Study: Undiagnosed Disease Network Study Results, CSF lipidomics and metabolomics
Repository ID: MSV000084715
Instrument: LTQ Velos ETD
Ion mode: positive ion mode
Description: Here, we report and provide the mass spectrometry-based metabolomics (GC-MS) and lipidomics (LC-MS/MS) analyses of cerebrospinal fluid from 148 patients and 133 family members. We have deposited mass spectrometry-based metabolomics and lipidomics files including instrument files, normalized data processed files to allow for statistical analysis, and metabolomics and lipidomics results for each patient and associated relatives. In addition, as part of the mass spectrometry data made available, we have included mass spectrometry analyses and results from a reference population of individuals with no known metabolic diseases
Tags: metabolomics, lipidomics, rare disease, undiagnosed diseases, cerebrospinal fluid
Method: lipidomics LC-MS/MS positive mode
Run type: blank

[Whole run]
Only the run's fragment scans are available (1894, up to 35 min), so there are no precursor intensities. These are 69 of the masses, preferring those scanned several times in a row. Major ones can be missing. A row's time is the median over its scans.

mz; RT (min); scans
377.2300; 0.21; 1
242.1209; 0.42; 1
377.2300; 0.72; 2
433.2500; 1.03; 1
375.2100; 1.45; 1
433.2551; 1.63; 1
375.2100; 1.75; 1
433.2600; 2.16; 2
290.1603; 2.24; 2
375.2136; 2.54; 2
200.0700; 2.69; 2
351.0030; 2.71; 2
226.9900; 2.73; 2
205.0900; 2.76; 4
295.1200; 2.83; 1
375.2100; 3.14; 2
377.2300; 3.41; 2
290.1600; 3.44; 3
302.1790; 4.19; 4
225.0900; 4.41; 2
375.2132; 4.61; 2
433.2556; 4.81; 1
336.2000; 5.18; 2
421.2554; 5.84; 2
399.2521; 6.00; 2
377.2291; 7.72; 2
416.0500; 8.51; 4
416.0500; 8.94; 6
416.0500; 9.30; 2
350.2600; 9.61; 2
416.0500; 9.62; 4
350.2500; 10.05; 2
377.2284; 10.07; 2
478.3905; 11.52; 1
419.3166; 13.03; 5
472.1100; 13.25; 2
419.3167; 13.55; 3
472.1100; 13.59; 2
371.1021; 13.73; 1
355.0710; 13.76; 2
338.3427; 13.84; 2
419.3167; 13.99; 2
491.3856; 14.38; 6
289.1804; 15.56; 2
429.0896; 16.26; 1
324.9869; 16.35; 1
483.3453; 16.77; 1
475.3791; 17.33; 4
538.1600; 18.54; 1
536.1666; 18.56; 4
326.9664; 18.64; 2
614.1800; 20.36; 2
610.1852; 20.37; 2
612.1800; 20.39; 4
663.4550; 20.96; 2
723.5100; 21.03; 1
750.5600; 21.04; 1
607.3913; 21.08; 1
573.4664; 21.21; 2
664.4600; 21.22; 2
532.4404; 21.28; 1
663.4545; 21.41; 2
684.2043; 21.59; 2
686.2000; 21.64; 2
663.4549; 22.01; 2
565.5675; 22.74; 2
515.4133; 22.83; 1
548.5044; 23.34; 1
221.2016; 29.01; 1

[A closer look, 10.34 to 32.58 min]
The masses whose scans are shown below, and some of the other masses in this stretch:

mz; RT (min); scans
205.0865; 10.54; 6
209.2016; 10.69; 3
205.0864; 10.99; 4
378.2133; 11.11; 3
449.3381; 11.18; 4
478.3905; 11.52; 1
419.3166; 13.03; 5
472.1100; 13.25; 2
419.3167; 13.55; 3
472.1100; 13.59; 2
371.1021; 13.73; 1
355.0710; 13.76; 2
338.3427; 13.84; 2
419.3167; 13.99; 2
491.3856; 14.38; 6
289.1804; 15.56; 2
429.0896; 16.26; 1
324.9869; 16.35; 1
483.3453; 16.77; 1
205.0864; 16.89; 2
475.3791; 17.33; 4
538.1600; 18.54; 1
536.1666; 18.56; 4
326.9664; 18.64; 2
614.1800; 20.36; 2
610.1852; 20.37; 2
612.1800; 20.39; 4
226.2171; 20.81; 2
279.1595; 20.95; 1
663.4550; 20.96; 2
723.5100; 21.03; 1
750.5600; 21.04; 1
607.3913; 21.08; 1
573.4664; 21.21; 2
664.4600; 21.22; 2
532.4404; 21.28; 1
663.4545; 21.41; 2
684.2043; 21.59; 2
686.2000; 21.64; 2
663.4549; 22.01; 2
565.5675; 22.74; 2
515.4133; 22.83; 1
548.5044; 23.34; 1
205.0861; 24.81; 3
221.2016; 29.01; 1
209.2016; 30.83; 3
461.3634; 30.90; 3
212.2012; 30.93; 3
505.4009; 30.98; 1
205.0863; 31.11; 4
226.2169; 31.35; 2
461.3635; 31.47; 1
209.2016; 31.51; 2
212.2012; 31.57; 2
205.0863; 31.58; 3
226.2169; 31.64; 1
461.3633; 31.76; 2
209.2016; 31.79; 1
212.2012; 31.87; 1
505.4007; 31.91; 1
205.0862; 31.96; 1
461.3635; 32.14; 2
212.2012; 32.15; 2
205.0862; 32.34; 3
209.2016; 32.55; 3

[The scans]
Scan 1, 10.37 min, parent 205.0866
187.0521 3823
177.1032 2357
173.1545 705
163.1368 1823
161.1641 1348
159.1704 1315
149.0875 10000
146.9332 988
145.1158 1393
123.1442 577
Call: Best ion formula, uncertain: C12H13O3+. This scan alone may not settle the call. Some main peaks are unassigned, so the spectrum may be mixed.

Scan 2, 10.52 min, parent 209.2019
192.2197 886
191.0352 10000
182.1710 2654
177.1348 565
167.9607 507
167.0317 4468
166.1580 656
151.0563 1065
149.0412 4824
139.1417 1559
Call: Reads as siloxane background ion. This scan alone may not settle the call.

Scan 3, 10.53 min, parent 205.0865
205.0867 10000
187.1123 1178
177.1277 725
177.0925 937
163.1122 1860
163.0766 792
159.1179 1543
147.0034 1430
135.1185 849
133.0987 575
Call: Best ion formula, uncertain: C12H13O3+. This scan alone may not settle the call.

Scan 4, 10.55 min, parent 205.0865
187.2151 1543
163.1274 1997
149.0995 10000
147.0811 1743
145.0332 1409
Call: Best ion formula, uncertain: C12H13O3+. This scan alone may not settle the call. Some main peaks are unassigned, so the spectrum may be mixed.

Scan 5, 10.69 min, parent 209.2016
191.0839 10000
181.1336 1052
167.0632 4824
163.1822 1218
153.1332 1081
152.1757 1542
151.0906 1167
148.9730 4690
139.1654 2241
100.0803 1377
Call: Reads as siloxane background ion. This scan alone may not settle the call.

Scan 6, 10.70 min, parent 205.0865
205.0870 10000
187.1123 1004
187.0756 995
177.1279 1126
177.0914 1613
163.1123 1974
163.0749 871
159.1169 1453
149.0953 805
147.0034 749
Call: Best ion formula, uncertain: C12H13O3+. This scan alone may not settle the call.

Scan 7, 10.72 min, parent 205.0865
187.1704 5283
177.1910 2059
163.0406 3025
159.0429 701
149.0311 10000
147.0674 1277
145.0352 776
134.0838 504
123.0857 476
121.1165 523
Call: Best ion formula, uncertain: C12H13O3+. This scan alone may not settle the call. Some main peaks are unassigned, so the spectrum may be mixed.

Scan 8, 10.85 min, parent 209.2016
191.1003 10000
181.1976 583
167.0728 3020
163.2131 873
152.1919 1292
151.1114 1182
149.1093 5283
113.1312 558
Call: Reads as siloxane background ion. This scan alone may not settle the call.

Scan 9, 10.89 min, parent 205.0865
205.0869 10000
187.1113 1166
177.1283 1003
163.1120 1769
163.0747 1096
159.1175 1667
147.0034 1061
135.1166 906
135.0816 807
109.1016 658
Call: Best ion formula, uncertain: C12H13O3+. This scan alone may not settle the call.

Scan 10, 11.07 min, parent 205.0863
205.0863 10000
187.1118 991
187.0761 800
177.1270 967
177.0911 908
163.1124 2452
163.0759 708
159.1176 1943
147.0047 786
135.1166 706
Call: Best ion formula, uncertain: C12H13O3+. This scan alone may not settle the call.

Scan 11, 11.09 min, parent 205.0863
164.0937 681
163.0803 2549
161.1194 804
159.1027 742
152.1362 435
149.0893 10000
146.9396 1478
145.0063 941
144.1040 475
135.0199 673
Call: Best ion formula, uncertain: C12H13O3+. This scan alone may not settle the call. Some main peaks are unassigned, so the spectrum may be mixed.

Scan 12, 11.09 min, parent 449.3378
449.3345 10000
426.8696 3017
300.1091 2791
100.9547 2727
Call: Best ion formula, uncertain: C26H45N2O4+. This scan alone may not settle the call.

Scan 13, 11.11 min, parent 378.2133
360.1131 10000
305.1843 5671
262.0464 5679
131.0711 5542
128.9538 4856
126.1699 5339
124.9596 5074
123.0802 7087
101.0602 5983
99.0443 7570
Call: Best ion formula, uncertain: C17H32NO8+. The call may need more than this one scan.

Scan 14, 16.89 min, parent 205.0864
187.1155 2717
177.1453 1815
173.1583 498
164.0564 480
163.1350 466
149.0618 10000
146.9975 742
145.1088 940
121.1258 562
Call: Best ion formula, uncertain: C12H13O3+. This scan alone may not settle the call. Some main peaks are unassigned, so the spectrum may be mixed.

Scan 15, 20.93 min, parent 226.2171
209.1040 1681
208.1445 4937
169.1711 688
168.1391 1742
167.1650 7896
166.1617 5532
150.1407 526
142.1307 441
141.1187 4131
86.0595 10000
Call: Best ion formula, uncertain: C14H28NO+. Some main peaks are unassigned, so the spectrum may be mixed.

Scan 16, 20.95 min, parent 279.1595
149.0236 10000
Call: Ion C16H23O4+, likely [M+H]+ of C16H22O4; structure open. Likely class: Benzene and substituted derivatives.
Structure candidates for C16H22O4 [M+H]+, most likely first:
0.15 Octyl hydrogen phthalate, CCCCCCCCOC(=O)c1ccccc1C(=O)O
0.06 Diisobutyl phthalate, CC(C)COC(=O)c1ccccc1C(=O)OCC(C)C
0.06 Dibutyl phthalate, CCCCOC(=O)c1ccccc1C(=O)OCCCC
0.73 something else
Peak assignments:
149.0236 C8H5O3+

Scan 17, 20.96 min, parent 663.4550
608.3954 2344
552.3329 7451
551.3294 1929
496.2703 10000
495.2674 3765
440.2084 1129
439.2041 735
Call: Formula C42H63O4P, ion [M+H]+. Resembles Tris(2,4-di-tert-butylphenyl)phosphate (CC(C)(C)c1ccc(OP(=O)(Oc2ccc(C(C)(C)C)cc2C(C)(C)C)Oc2ccc(C(C)(C)C)cc2C(C)(C)C)c(C(C)(C)C)c1) but not peak for peak; possibly an isomer.
Peak assignments:
439.2041 C26H32O4P+
495.2674 C30H40O4P+
551.3294 C34H48O4P+

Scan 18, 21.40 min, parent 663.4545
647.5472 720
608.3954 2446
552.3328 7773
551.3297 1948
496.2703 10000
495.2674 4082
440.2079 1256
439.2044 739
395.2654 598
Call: Formula C42H63O4P, ion [M+H]+. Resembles Tris(2,4-di-tert-butylphenyl)phosphate (CC(C)(C)c1ccc(OP(=O)(Oc2ccc(C(C)(C)C)cc2C(C)(C)C)Oc2ccc(C(C)(C)C)cc2C(C)(C)C)c(C(C)(C)C)c1) but not peak for peak; possibly an isomer.
Peak assignments:
439.2044 C26H32O4P+
495.2674 C30H40O4P+
551.3297 C34H48O4P+

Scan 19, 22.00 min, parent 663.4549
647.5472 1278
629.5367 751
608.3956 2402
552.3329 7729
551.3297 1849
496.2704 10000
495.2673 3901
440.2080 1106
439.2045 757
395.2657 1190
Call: C42H63O4P, [M+H]+: Tris(2,4-di-tert-butylphenyl)phosphate or an isomer (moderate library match). c1(C(C)(C)C)ccc(OP(=O)(Oc2ccc(C(C)(C)C)cc2C(C)(C)C)Oc2ccc(C(C)(C)C)cc2C(C)(C)C)c(C(C)(C)C)c1. Class: Organic acids and derivatives / Organic phosphoric acids and derivatives.
Peak assignments:
439.2045 C26H32O4P+
495.2673 C30H40O4P+
551.3297 C34H48O4P+

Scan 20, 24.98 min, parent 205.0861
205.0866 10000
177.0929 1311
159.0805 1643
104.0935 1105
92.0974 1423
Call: Composition C12H13O3+; not identified further.
Structure candidates, most likely first:
0.09 5-(4-methoxyphenyl)-5-oxopentanoic acid, COc1ccc(C(=O)CCCC(=O)O)cc1 as [M+H-H2O]+
0.04 3-[(Z)-1-hydroxybut-1-enyl]-3H-1-benzofuran-2-one, CCC=C(O)C1C(=O)Oc2ccccc21 as [M+H]+
0.03 (2,2-dimethylchromen-6-yl) formate, CC1(C)C=Cc2cc(OC=O)ccc2O1 as [M+H]+
0.84 something else
Peak assignments:
159.0805 C11H11O+ (CH2O2 lost)
177.0929 C11H13O2+ (CO lost)
205.0866 C12H13O3+ (precursor)

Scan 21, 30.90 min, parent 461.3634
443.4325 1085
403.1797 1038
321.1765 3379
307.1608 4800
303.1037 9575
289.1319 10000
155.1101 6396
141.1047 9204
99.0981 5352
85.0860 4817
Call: Best ion formula, uncertain: C29H49O4+. Another ion of the same compound would help confirm this. Some main peaks are unassigned, so the spectrum may be mixed.

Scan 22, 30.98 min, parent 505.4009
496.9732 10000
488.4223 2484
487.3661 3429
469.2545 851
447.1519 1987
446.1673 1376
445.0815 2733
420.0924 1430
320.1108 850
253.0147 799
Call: Best ion formula, uncertain: C30H53N2O4+. This scan alone may not settle the call. Some main peaks are unassigned, so the spectrum may be mixed.

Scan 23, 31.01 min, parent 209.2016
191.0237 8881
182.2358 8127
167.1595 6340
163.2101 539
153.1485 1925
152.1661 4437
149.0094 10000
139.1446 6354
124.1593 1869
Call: Composition C13H25N2+; not identified further. This scan alone may not settle the call. Some main peaks are unassigned, so the spectrum may be mixed.

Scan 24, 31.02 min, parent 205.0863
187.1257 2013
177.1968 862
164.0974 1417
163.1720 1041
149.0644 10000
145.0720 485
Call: Best ion formula, uncertain: C12H13O3+. This scan alone may not settle the call. Some main peaks are unassigned, so the spectrum may be mixed.

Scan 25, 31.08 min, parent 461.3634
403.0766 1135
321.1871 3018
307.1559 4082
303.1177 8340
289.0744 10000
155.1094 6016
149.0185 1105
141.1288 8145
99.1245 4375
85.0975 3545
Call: Best ion formula, uncertain: C29H49O4+. Another ion of the same compound would help confirm this. Some main peaks are unassigned, so the spectrum may be mixed.

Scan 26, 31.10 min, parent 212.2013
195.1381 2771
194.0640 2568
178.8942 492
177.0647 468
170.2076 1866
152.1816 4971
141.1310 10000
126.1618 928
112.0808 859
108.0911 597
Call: Best ion formula, uncertain: C13H26NO+. This scan alone may not settle the call. Some main peaks are unassigned, so the spectrum may be mixed.

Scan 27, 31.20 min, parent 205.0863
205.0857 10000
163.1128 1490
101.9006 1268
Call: Best ion formula, uncertain: C12H13O3+. This scan alone may not settle the call.

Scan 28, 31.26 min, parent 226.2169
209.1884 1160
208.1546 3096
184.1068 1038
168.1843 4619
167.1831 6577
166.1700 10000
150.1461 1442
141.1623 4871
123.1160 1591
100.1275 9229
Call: Best ion formula, uncertain: C14H28NO+.

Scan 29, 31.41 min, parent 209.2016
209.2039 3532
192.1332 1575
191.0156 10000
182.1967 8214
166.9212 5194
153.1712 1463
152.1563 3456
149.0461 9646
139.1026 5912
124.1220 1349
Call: Best ion formula, uncertain: C13H25N2+. This scan alone may not settle the call. Some main peaks are unassigned, so the spectrum may be mixed.

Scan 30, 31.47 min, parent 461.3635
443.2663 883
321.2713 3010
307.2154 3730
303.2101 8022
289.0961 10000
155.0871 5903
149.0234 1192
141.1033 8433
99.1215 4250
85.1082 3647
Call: Best ion formula, uncertain: C29H49O4+. Another ion of the same compound would help confirm this. Some main peaks are unassigned, so the spectrum may be mixed.

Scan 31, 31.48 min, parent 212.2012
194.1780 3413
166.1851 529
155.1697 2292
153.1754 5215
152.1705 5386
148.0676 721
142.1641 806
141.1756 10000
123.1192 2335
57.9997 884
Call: Best ion formula, uncertain: C13H26NO+. This scan alone may not settle the call. Some main peaks are unassigned, so the spectrum may be mixed.

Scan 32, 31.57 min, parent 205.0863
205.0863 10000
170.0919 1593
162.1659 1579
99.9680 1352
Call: Composition C12H13O3+; not identified further. This scan alone may not settle the call.

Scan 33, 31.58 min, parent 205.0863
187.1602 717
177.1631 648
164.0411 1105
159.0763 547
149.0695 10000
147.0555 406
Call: Best ion formula, uncertain: C12H13O3+. This scan alone may not settle the call. Some main peaks are unassigned, so the spectrum may be mixed.

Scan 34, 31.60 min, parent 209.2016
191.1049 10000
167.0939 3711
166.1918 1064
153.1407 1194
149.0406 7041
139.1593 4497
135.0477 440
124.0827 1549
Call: Best ion formula, uncertain: C13H25N2+. This scan alone may not settle the call. Some main peaks are unassigned, so the spectrum may be mixed.

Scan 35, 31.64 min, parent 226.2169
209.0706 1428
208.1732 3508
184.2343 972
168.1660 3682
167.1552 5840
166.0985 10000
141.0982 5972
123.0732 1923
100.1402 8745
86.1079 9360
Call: Fragments with one fitting formula: 167.1552 C10H19N2+. Formula: undetermined. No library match.

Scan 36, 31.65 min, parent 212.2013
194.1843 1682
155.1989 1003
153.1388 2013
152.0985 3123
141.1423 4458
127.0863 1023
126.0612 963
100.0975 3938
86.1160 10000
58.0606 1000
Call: Best ion formula, uncertain: C13H26NO+. This scan alone may not settle the call. Some main peaks are unassigned, so the spectrum may be mixed.

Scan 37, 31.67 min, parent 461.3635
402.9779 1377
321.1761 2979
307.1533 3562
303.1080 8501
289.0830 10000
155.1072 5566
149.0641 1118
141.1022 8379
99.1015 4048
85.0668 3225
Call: Best ion formula, uncertain: C29H49O4+. Another ion of the same compound would help confirm this. Some main peaks are unassigned, so the spectrum may be mixed.

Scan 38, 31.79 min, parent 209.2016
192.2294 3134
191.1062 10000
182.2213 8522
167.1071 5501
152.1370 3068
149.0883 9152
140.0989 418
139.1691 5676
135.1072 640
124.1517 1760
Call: Best ion formula, uncertain: C13H25N2+. This scan alone may not settle the call. Some main peaks are unassigned, so the spectrum may be mixed.

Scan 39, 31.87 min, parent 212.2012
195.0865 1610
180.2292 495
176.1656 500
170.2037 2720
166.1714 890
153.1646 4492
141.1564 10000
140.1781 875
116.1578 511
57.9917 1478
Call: Best ion formula, uncertain: C13H26NO+. This scan alone may not settle the call. Some main peaks are unassigned, so the spectrum may be mixed.

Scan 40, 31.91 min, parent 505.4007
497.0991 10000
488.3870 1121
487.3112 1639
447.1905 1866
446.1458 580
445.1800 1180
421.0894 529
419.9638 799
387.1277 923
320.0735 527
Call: Best ion formula, uncertain: C30H53N2O4+. This scan alone may not settle the call. Some main peaks are unassigned, so the spectrum may be mixed.

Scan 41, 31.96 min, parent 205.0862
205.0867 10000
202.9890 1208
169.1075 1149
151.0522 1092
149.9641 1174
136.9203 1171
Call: Best ion formula, uncertain: C12H13O3+. This scan alone may not settle the call.

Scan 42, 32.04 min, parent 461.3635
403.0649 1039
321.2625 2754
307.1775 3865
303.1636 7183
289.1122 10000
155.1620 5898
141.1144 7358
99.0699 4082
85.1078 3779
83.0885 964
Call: Best ion formula, uncertain: C29H49O4+. Another ion of the same compound would help confirm this. Some main peaks are unassigned, so the spectrum may be mixed.

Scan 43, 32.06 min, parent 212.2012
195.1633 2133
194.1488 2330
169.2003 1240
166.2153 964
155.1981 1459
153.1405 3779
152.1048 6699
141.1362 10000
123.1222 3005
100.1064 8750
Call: Best ion formula, uncertain: C13H26NO+. This scan alone may not settle the call. Some main peaks are unassigned, so the spectrum may be mixed.

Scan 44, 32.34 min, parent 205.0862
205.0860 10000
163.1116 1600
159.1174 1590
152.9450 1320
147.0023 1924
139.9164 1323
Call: Best ion formula, uncertain: C12H13O3+. This scan alone may not settle the call.

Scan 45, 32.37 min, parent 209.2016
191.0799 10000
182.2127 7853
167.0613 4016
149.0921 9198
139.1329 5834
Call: Best ion formula, uncertain: C13H25N2+. This scan alone may not settle the call. Some main peaks are unassigned, so the spectrum may be mixed.

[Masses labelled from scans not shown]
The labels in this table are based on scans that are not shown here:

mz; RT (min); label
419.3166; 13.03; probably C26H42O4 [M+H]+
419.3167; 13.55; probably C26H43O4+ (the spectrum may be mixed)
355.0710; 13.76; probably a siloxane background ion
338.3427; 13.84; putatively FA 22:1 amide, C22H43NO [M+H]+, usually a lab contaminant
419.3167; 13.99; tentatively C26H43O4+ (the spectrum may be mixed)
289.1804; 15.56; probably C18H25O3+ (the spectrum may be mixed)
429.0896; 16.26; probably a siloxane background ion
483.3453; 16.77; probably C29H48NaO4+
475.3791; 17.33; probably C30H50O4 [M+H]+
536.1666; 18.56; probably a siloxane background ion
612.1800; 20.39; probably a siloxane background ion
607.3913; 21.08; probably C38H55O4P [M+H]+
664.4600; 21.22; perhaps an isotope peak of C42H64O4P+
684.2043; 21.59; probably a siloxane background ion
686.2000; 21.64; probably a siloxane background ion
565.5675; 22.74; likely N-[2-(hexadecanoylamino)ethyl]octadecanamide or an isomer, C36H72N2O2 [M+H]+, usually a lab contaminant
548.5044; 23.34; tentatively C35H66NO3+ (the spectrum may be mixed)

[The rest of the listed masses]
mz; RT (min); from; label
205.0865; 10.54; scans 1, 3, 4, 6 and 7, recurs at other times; tentatively C12H13O3+ (the spectrum may be mixed) (perhaps background, or a peak's tail)
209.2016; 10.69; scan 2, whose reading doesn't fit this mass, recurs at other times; unknown (perhaps background, or a peak's tail)
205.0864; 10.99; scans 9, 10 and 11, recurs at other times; tentatively C12H13O3+ (perhaps background, or a peak's tail)
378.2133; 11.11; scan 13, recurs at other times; tentatively C17H32NO8+ (perhaps background, or a peak's tail)
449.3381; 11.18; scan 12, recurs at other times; tentatively C26H45N2O4+ (perhaps background, or a peak's tail)
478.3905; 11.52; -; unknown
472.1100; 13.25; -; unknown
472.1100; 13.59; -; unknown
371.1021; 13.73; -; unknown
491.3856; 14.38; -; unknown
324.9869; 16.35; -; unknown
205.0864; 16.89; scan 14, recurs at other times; tentatively C12H13O3+ (the spectrum may be mixed) (perhaps background, or a peak's tail)
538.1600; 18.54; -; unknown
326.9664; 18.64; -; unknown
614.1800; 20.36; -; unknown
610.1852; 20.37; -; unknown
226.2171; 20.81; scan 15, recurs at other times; tentatively C14H28NO+ (the spectrum may be mixed) (perhaps background, or a peak's tail)
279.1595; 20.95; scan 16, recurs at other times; probably C16H22O4 [M+H]+ (perhaps background, or a peak's tail)
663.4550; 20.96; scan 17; tentatively Tris(2,4-di-tert-butylphenyl)phosphate or an isomer, C42H63O4P [M+H]+, usually a lab contaminant
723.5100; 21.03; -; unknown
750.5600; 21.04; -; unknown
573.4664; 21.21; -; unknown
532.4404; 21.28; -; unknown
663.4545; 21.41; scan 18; tentatively Tris(2,4-di-tert-butylphenyl)phosphate or an isomer, C42H63O4P [M+H]+, usually a lab contaminant
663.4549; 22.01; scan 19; tentatively Tris(2,4-di-tert-butylphenyl)phosphate or an isomer, C42H63O4P [M+H]+, usually a lab contaminant
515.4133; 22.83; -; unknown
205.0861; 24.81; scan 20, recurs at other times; C12H13O3+ (perhaps background, or a peak's tail)
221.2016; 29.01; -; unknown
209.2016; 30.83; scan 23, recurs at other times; probably C13H25N2+ (the spectrum may be mixed) (perhaps background, or a peak's tail)
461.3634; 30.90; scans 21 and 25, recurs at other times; tentatively C29H49O4+ (the spectrum may be mixed) (perhaps background, or a peak's tail)
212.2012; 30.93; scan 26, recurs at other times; tentatively C13H26NO+ (the spectrum may be mixed) (perhaps background, or a peak's tail)
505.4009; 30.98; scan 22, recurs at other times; tentatively C30H53N2O4+ (the spectrum may be mixed) (perhaps background, or a peak's tail)
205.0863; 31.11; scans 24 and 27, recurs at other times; tentatively C12H13O3+ (the spectrum may be mixed) (perhaps background, or a peak's tail)
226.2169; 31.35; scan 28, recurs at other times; tentatively C14H28NO+ (perhaps background, or a peak's tail)
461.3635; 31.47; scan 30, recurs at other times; tentatively C29H49O4+ (the spectrum may be mixed) (perhaps background, or a peak's tail)
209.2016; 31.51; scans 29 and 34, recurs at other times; tentatively C13H25N2+ (the spectrum may be mixed) (perhaps background, or a peak's tail)
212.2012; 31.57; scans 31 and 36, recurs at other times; tentatively C13H26NO+ (the spectrum may be mixed) (perhaps background, or a peak's tail)
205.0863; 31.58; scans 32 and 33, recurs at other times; probably C12H13O3+ (perhaps background, or a peak's tail)
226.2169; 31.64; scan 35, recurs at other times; unknown (perhaps background, or a peak's tail)
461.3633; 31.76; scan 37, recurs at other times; tentatively C29H49O4+ (the spectrum may be mixed) (perhaps background, or a peak's tail)
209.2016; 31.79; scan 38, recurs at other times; tentatively C13H25N2+ (the spectrum may be mixed) (perhaps background, or a peak's tail)
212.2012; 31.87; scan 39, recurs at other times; tentatively C13H26NO+ (the spectrum may be mixed) (perhaps background, or a peak's tail)
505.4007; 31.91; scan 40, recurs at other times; tentatively C30H53N2O4+ (the spectrum may be mixed) (perhaps background, or a peak's tail)
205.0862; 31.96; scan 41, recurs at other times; tentatively C12H13O3+ (perhaps background, or a peak's tail)
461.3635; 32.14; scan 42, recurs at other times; tentatively C29H49O4+ (the spectrum may be mixed) (perhaps background, or a peak's tail)
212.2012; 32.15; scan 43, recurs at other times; tentatively C13H26NO+ (the spectrum may be mixed) (perhaps background, or a peak's tail)
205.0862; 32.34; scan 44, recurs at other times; tentatively C12H13O3+ (perhaps background, or a peak's tail)
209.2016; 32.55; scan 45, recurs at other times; tentatively C13H25N2+ (the spectrum may be mixed) (perhaps background, or a peak's tail)